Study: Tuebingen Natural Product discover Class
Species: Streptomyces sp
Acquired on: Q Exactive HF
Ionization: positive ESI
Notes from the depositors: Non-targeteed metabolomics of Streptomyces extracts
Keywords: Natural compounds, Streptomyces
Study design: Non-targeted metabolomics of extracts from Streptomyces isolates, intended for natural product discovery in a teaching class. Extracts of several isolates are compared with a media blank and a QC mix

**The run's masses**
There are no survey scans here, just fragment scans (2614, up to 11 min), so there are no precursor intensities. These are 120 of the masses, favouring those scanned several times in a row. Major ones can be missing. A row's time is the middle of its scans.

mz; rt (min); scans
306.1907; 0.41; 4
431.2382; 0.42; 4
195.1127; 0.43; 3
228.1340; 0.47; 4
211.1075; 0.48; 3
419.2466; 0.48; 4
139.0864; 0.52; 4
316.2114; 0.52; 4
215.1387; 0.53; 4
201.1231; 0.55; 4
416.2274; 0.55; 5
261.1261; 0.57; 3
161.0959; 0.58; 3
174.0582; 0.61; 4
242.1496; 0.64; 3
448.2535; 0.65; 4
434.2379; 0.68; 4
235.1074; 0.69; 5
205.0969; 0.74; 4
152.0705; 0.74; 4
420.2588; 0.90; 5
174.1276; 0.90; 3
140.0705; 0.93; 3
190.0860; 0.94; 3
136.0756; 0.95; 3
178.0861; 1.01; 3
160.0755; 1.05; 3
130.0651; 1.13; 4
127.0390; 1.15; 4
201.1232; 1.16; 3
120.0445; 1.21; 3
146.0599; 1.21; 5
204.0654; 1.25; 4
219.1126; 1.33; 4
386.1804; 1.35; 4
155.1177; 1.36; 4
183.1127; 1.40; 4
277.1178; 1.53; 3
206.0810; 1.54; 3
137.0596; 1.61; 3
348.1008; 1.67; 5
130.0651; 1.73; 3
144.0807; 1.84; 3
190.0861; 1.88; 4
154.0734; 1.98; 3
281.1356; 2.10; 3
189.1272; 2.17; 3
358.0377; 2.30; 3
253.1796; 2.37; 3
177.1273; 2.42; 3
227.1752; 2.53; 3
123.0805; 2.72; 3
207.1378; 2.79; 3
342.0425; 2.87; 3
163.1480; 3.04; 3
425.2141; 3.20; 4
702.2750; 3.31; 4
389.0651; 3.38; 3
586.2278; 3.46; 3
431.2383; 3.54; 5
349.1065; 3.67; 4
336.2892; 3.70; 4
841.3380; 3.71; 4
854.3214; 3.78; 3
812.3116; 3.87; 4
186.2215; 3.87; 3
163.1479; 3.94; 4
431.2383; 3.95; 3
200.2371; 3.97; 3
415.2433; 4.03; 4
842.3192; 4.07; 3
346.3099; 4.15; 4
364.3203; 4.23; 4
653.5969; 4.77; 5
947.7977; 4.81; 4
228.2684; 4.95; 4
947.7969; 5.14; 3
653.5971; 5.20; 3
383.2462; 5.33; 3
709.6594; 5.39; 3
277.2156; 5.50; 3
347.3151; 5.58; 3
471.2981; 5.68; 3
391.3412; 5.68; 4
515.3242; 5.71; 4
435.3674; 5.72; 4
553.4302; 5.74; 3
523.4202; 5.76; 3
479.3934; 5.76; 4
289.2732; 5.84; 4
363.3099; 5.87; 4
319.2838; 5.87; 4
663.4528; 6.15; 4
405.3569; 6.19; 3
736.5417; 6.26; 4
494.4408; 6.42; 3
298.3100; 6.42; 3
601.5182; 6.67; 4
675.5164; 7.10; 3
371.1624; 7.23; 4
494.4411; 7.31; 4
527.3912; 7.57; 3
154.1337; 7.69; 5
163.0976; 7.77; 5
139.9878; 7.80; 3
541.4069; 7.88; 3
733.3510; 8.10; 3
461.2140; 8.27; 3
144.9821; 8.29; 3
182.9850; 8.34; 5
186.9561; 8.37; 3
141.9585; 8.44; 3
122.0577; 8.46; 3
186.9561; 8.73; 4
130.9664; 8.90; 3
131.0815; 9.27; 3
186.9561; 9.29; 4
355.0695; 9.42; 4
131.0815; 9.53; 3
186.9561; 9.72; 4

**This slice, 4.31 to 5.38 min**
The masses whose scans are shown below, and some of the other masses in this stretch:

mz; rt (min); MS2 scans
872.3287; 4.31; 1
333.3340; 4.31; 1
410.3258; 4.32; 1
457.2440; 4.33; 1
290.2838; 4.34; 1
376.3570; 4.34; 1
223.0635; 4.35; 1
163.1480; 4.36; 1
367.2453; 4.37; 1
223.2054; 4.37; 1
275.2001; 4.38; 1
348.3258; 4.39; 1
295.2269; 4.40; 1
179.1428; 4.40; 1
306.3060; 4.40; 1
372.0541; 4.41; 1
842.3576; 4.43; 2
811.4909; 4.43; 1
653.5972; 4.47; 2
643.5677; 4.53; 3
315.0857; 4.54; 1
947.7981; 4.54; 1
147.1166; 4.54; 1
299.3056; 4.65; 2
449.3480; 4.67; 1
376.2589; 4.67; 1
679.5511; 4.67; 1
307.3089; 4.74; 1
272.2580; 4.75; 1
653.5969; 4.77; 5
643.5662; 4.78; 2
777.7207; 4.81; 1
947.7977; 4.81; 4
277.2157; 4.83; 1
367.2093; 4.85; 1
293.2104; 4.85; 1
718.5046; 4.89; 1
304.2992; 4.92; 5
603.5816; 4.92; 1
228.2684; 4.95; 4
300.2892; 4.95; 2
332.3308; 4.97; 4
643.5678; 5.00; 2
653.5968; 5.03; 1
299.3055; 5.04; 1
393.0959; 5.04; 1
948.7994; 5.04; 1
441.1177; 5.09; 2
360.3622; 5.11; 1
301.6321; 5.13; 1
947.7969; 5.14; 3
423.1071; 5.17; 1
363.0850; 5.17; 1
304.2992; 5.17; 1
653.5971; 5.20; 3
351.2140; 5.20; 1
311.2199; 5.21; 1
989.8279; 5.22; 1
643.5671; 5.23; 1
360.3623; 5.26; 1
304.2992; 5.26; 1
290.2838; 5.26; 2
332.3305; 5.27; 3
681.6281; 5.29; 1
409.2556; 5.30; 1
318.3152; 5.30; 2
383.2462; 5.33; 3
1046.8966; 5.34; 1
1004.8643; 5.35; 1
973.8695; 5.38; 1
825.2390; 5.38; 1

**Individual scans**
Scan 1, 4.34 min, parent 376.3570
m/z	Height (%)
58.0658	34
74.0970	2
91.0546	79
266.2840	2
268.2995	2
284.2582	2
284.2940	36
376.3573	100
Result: C25H46NO+; most likely C25H46NO as [M]+. No structure assigned.
Peaks:
- 376.3573 C25H46NO+ precursor
- 91.0546 C7H7+
- 58.0658 C3H8N+
Possible structures for C25H46NO [M]+ (probability):
- C[N+](C)(CCCCCCCCCCCCCCCCO)Cc1ccccc1 (in silico): 18%
- not listed: 82%

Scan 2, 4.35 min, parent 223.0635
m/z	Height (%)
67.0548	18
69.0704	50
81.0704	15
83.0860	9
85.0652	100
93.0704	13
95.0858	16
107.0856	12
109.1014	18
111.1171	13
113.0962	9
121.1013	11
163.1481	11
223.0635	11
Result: Low-mass fragments fit 113.0962 C7H13O+, 107.0856 C8H11+, 95.0858 C7H11+, 93.0704 C7H9+, 85.0652 C5H9O+, 83.0860 C6H11+, 81.0704 C6H9+.

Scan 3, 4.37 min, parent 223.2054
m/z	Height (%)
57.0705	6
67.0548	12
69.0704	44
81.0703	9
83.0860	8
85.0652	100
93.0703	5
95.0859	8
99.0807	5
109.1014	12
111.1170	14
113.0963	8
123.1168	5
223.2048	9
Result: C15H27O+; most likely C15H26O as [M+H]+. No structure assigned.
Peaks:
- 223.2048 C15H27O+ precursor
- 123.1168 C9H15+
- 113.0963 C7H13O+
- 111.1170 C8H15+
- 109.1014 C8H13+
- 99.0807 C6H11O+
- 95.0859 C7H11+
- 93.0703 C7H9+
- 85.0652 C5H9O+
- 83.0860 C6H11+
- 81.0703 C6H9+
- 69.0704 C5H9+
- 67.0548 C5H7+
- 57.0705 C4H9+

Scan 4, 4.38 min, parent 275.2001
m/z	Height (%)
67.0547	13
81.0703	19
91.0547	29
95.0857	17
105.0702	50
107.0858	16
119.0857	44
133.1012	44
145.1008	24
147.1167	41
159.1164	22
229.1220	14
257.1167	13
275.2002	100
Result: Ion formula C18H27O2+; adduct and structure open. Likely class: Fatty Acyls.
Peaks:
- 275.2002 C18H27O2+ precursor
- 159.1164 C12H15+
- 147.1167 C11H15+
- 145.1008 C11H13+
- 133.1012 C10H13+
- 119.0857 C9H11+
- 107.0858 C8H11+
- 105.0702 C8H9+
- 95.0857 C7H11+
- 91.0547 C7H7+
- 81.0703 C6H9+
- 67.0547 C5H7+

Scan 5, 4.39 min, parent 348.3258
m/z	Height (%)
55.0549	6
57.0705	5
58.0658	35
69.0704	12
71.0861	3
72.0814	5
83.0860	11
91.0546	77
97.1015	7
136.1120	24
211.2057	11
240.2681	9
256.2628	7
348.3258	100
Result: Ion formula C23H42NO+; adduct and structure open.
Peaks:
- 348.3258 C23H42NO+ precursor
- 256.2628 C16H34NO+
- 240.2681 C16H34N+
- 211.2057 C14H27O+
- 136.1120 C9H14N+
- 97.1015 C7H13+
- 91.0546 C7H7+
- 83.0860 C6H11+
- 72.0814 C4H10N+
- 71.0861 C5H11+
- 69.0704 C5H9+
- 58.0658 C3H8N+
- 57.0705 C4H9+
- 55.0549 C4H7+

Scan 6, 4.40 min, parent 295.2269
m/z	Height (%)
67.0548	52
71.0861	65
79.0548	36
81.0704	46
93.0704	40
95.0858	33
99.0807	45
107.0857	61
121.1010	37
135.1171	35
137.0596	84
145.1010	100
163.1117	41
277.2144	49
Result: Ion formula C18H31O3+; adduct and structure open.
Peaks:
- 163.1117 C11H15O+
- 145.1010 C11H13+
- 137.0596 C8H9O2+
- 135.1171 C10H15+
- 121.1010 C9H13+
- 107.0857 C8H11+
- 99.0807 C6H11O+
- 95.0858 C7H11+
- 93.0704 C7H9+
- 81.0704 C6H9+
- 79.0548 C6H7+
- 71.0861 C5H11+
- 67.0548 C5H7+

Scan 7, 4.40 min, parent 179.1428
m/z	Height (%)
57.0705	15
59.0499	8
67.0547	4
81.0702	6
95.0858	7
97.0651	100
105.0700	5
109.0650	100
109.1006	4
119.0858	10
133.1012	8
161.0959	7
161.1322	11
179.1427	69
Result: Ion formula C12H19O+; adduct and structure open.
Peaks:
- 179.1427 C12H19O+ precursor
- 161.1322 C12H17+
- 133.1012 C10H13+
- 119.0858 C9H11+
- 109.0650 C7H9O+
- 105.0700 C8H9+
- 97.0651 C6H9O+
- 95.0858 C7H11+
- 81.0702 C6H9+
- 59.0499 C3H7O+
- 57.0705 C4H9+

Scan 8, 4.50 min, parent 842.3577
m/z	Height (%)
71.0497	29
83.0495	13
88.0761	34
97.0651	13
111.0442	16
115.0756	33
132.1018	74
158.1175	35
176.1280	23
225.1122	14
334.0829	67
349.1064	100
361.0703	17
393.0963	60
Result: Low-mass fragments fit 158.1175 C8H16NO2+, 132.1018 C6H14NO2+, 115.0756 C6H11O2+, 111.0442 C6H7O2+, 97.0651 C6H9O+, 88.0761 C4H10NO+, 83.0495 C5H7O+, 71.0497 C4H7O+.

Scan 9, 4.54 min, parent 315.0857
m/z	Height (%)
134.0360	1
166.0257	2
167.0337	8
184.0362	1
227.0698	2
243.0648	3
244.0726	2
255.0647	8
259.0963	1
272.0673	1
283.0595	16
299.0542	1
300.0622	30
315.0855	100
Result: Ion formula C17H15O6+; adduct and structure open.
Peaks:
- 315.0855 C17H15O6+ precursor
- 283.0595 C16H11O5+
- 259.0963 C15H15O4+
- 255.0647 C15H11O4+
- 243.0648 C14H11O4+
- 227.0698 C14H11O3+
- 167.0337 C8H7O4+

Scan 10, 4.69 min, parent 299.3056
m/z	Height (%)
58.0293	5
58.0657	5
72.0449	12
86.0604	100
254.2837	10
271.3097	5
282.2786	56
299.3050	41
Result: Ion formula C18H39N2O+; adduct and structure open.
Peaks:
- 299.3050 C18H39N2O+ precursor
- 282.2786 C18H36NO+
- 254.2837 C17H36N+
- 86.0604 C4H8NO+
- 72.0449 C3H6NO+
- 58.0657 C3H8N+
- 58.0293 C2H4NO+

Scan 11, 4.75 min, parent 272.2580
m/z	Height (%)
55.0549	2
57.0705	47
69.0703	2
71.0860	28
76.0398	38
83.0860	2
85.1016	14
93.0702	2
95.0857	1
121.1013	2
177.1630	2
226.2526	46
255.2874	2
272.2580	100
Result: C16H34NO2+; most likely C16H33NO2 as [M+H]+. No structure assigned.
Peaks:
- 272.2580 C16H34NO2+ precursor
- 226.2526 C15H32N+
- 85.1016 C6H13+
- 83.0860 C6H11+
- 76.0398 C2H6NO2+
- 71.0860 C5H11+
- 69.0703 C5H9+
- 57.0705 C4H9+
Possible structures for C16H33NO2 [M+H]+ (probability):
- 2-(tetradecylamino)acetic acid, CCCCCCCCCCCCCCNCC(=O)O: 15%
- not listed: 85%

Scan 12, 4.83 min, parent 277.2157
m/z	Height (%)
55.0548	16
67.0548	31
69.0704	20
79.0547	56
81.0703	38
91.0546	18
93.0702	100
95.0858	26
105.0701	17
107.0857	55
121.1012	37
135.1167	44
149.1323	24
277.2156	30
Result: Ion formula C18H29O2+; adduct and structure open.
Peaks:
- 277.2156 C18H29O2+ precursor
- 149.1323 C11H17+
- 135.1167 C10H15+
- 121.1012 C9H13+
- 107.0857 C8H11+
- 105.0701 C8H9+
- 95.0858 C7H11+
- 93.0702 C7H9+
- 91.0546 C7H7+
- 81.0703 C6H9+
- 79.0547 C6H7+
- 69.0704 C5H9+
- 67.0548 C5H7+
- 55.0548 C4H7+

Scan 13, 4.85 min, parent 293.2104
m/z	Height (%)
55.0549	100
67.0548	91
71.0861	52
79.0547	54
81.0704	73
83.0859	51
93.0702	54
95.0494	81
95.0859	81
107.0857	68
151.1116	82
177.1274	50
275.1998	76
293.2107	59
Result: Ion formula C18H29O3+; adduct and structure open.
Peaks:
- 293.2107 C18H29O3+ precursor
- 177.1274 C12H17O+
- 151.1116 C10H15O+
- 107.0857 C8H11+
- 95.0859 C7H11+
- 95.0494 C6H7O+
- 93.0702 C7H9+
- 83.0859 C6H11+
- 81.0704 C6H9+
- 79.0547 C6H7+
- 71.0861 C5H11+
- 67.0548 C5H7+
- 55.0549 C4H7+

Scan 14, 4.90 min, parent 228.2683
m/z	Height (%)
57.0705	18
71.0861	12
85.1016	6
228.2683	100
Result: Ion formula C15H34N+; adduct and structure open. Likely class: Organonitrogen compounds.
Peaks:
- 228.2683 C15H34N+ precursor
- 85.1016 C6H13+
- 71.0861 C5H11+
- 57.0705 C4H9+

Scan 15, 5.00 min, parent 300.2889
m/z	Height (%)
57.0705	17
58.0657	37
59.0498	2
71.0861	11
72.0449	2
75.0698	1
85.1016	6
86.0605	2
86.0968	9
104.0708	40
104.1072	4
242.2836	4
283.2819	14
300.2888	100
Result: Ion formula C18H38NO2+; adduct and structure open.
Peaks:
- 300.2888 C18H38NO2+ precursor
- 242.2836 C16H36N+
- 104.1072 C5H14NO+
- 104.0708 C4H10NO2+
- 86.0968 C5H12N+
- 86.0605 C4H8NO+
- 85.1016 C6H13+
- 72.0449 C3H6NO+
- 71.0861 C5H11+
- 59.0498 C3H7O+
- 58.0657 C3H8N+
- 57.0705 C4H9+
Possible structures (probability):
- laurcetium, CCCCCCCCCCCC[N+](C)(C)CC(=O)OCC as [M]+: 6%
- carboxymethyl-dimethyl-tetradecylazanium, CCCCCCCCCCCCCC[N+](C)(C)CC(=O)O as [M+H]+: 4%
- not listed: 90%

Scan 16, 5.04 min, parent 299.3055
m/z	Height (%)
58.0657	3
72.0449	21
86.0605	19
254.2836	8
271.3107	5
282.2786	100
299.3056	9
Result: Ion formula C18H39N2O+; adduct and structure open.
Peaks:
- 299.3056 C18H39N2O+ precursor
- 282.2786 C18H36NO+
- 271.3107 C17H39N2+
- 254.2836 C17H36N+
- 86.0605 C4H8NO+
- 72.0449 C3H6NO+

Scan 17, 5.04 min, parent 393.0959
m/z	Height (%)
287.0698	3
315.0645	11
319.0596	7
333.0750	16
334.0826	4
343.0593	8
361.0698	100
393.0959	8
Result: C22H17O7+; most likely C22H16O7 as [M+H]+. No structure assigned.

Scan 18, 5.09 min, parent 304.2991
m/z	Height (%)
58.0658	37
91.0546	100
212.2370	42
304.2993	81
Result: [M]+ of C21H38N: Benzododecinium, CCCCCCCCCCCC[N+](C)(C)Cc1ccccc1, or an isomer much like it.
Peaks:
- 304.2993 C21H38N+ precursor
- 212.2370 C14H30N+
- 91.0546 C7H7+
- 58.0658 C3H8N+

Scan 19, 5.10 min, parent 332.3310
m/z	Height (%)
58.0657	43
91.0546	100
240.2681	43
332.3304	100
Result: [M]+ of C23H42N: Benzyl-dimethyl-tetradecylammonium, CCCCCCCCCCCCCC[N+](C)(C)Cc1ccccc1, or an isomer much like it.
Peaks:
- 332.3304 C23H42N+ precursor
- 240.2681 C16H34N+
- 91.0546 C7H7+
- 58.0657 C3H8N+

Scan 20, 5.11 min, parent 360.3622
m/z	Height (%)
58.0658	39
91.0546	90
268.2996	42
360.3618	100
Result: [M]+ of C25H46N: Cetalkonium, CCCCCCCCCCCCCCCC[N+](C)(C)Cc1ccccc1, or an isomer much like it.
Peaks:
- 360.3618 C25H46N+ precursor
- 268.2996 C18H38N+
- 91.0546 C7H7+
- 58.0658 C3H8N+

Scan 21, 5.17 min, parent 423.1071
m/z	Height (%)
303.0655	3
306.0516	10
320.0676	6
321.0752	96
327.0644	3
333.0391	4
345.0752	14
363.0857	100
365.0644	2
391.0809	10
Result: C23H19O8+; most likely C23H18O8 as [M+H]+. No structure assigned. Likely class: Naphthacenes.
Peaks:
- 391.0809 C22H15O7+
- 363.0857 C21H15O6+
- 345.0752 C21H13O5+
- 321.0752 C19H13O5+

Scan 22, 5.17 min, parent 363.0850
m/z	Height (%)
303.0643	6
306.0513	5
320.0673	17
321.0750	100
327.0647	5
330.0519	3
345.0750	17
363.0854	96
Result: Formula candidates: C16H16ClN4O4+, score 0.48. Mass differences fit H2O to 345.0750, C2H2O to 321.0750.

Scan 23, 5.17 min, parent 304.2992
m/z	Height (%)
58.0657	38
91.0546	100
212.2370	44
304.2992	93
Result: [M]+ of C21H38N: Benzododecinium, CCCCCCCCCCCC[N+](C)(C)Cc1ccccc1, or an isomer much like it. Likely class: Benzene and substituted derivatives.
Peaks:
- 304.2992 C21H38N+ precursor
- 212.2370 C14H30N+
- 91.0546 C7H7+
- 58.0657 C3H8N+

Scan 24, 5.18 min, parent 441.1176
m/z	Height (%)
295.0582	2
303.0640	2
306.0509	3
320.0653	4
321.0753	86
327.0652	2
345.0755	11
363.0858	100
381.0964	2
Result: C23H21O9+; most likely C23H20O9 as [M+H]+. No structure assigned. Likely class: Naphthacenes.
Peaks:
- 363.0858 C21H15O6+
- 345.0755 C21H13O5+
- 321.0753 C19H13O5+

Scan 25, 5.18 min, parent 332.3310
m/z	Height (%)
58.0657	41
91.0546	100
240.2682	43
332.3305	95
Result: [M]+ of C23H42N: Benzyl-dimethyl-tetradecylammonium, CCCCCCCCCCCCCC[N+](C)(C)Cc1ccccc1, or an isomer much like it.
Peaks:
- 332.3305 C23H42N+ precursor
- 240.2682 C16H34N+
- 91.0546 C7H7+
- 58.0657 C3H8N+

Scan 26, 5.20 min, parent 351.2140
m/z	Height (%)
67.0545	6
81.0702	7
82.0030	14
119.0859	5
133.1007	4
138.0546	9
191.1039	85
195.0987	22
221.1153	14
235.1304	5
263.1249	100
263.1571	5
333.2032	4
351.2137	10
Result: Ion formula probably C18H32NaO5+. The call may need more than this one scan.
Peaks:
- 351.2137 C18H32NaO5+ precursor
- 333.2032 C18H30NaO4+
- 263.1249 C13H20NaO4+
- 235.1304 C12H20NaO3+
- 221.1153 C11H18NaO3+
- 195.0987 C9H16NaO3+
- 191.1039 C10H16NaO2+
- 133.1007 C10H13+
- 119.0859 C9H11+
- 81.0702 C6H9+
- 67.0545 C5H7+

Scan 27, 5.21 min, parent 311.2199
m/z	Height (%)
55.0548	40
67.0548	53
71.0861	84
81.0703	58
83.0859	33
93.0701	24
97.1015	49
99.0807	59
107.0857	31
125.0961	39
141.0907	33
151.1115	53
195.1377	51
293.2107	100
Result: Ion formula C18H31O4+; adduct and structure open.
Peaks:
- 293.2107 C18H29O3+
- 195.1377 C12H19O2+
- 151.1115 C10H15O+
- 141.0907 C8H13O2+
- 125.0961 C8H13O+
- 107.0857 C8H11+
- 99.0807 C6H11O+
- 97.1015 C7H13+
- 93.0701 C7H9+
- 83.0859 C6H11+
- 81.0703 C6H9+
- 71.0861 C5H11+
- 67.0548 C5H7+
- 55.0548 C4H7+

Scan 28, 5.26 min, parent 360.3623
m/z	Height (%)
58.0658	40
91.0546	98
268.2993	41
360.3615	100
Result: [M]+ of C25H46N: Cetalkonium, CCCCCCCCCCCCCCCC[N+](C)(C)Cc1ccccc1, or an isomer much like it.
Peaks:
- 360.3615 C25H46N+ precursor
- 268.2993 C18H38N+
- 91.0546 C7H7+
- 58.0658 C3H8N+

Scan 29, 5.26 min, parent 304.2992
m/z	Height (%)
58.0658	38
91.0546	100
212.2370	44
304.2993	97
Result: [M]+ of C21H38N: Benzododecinium, CCCCCCCCCCCC[N+](C)(C)Cc1ccccc1, or an isomer much like it.
Peaks:
- 304.2993 C21H38N+ precursor
- 212.2370 C14H30N+
- 91.0546 C7H7+
- 58.0658 C3H8N+

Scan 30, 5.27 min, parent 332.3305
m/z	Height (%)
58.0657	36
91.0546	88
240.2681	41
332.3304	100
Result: [M]+ of C23H42N: Benzyl-dimethyl-tetradecylammonium, CCCCCCCCCCCCCC[N+](C)(C)Cc1ccccc1, or an isomer much like it.
Peaks:
- 332.3304 C23H42N+ precursor
- 240.2681 C16H34N+
- 91.0546 C7H7+
- 58.0657 C3H8N+

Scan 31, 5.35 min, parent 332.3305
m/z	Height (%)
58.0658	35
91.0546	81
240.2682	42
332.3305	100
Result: [M]+ of C23H42N: Benzyl-dimethyl-tetradecylammonium, CCCCCCCCCCCCCC[N+](C)(C)Cc1ccccc1, or an isomer much like it.
Peaks:
- 332.3305 C23H42N+ precursor
- 240.2682 C16H34N+
- 91.0546 C7H7+
- 58.0658 C3H8N+

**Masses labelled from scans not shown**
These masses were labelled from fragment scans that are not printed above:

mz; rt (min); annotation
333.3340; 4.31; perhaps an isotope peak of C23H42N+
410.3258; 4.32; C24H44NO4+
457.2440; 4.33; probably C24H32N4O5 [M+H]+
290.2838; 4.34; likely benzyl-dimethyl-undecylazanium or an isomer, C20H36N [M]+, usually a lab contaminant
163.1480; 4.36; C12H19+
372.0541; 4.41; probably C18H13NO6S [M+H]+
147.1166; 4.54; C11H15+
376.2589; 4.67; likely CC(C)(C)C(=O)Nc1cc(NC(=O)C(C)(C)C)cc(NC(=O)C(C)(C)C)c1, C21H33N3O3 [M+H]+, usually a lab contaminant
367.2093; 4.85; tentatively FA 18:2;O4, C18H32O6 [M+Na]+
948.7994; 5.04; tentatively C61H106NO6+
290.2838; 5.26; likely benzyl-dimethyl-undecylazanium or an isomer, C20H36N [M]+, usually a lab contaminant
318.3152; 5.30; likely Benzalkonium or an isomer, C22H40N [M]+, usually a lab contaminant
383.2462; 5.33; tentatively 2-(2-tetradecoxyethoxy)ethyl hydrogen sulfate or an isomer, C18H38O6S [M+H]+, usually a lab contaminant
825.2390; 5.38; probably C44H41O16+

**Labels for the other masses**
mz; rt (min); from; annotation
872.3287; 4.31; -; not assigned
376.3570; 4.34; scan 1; probably C25H46NO [M]+
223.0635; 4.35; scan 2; not assigned
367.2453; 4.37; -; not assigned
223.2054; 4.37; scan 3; probably C15H26O [M+H]+
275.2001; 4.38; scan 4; C18H27O2+
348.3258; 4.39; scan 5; C23H42NO+
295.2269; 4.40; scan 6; C18H31O3+
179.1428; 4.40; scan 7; C12H19O+
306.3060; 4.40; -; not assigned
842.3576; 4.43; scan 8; not assigned
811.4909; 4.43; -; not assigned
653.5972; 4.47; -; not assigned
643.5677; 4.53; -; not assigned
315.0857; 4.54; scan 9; C17H15O6+
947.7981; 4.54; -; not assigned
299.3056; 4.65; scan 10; C18H39N2O+
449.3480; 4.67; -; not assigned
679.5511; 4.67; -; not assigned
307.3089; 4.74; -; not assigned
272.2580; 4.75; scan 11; probably C16H33NO2 [M+H]+
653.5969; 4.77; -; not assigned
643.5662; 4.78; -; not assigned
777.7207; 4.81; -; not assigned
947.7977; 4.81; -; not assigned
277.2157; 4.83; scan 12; C18H29O2+
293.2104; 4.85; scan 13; C18H29O3+
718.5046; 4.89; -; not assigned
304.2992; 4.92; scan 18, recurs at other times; Benzododecinium or an isomer, C21H38N [M]+, usually a lab contaminant (perhaps background, or a peak's tail)
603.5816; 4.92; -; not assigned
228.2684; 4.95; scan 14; C15H34N+
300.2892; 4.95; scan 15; C18H38NO2+
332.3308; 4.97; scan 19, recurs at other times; Benzyl-dimethyl-tetradecylammonium or an isomer, C23H42N [M]+, usually a lab contaminant (perhaps background, or a peak's tail)
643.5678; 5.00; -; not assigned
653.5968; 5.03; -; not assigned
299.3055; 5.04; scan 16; C18H39N2O+
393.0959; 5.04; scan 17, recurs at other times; probably C22H16O7 [M+H]+ (perhaps background, or a peak's tail)
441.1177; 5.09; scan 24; probably C23H20O9 [M+H]+
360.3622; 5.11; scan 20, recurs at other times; Cetalkonium or an isomer, C25H46N [M]+, usually a lab contaminant (perhaps background, or a peak's tail)
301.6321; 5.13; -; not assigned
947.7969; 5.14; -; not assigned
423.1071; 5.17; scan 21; probably C23H18O8 [M+H]+
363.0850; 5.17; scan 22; not assigned
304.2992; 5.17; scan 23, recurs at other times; Benzododecinium or an isomer, C21H38N [M]+, usually a lab contaminant (perhaps background, or a peak's tail)
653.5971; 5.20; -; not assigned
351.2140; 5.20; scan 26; tentatively C18H32NaO5+
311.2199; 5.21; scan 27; C18H31O4+
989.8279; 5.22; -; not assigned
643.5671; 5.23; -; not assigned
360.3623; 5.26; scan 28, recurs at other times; Cetalkonium or an isomer, C25H46N [M]+, usually a lab contaminant (perhaps background, or a peak's tail)
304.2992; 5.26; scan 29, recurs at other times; Benzododecinium or an isomer, C21H38N [M]+, usually a lab contaminant (perhaps background, or a peak's tail)
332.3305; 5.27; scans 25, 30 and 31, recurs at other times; Benzyl-dimethyl-tetradecylammonium or an isomer, C23H42N [M]+, usually a lab contaminant (perhaps background, or a peak's tail)
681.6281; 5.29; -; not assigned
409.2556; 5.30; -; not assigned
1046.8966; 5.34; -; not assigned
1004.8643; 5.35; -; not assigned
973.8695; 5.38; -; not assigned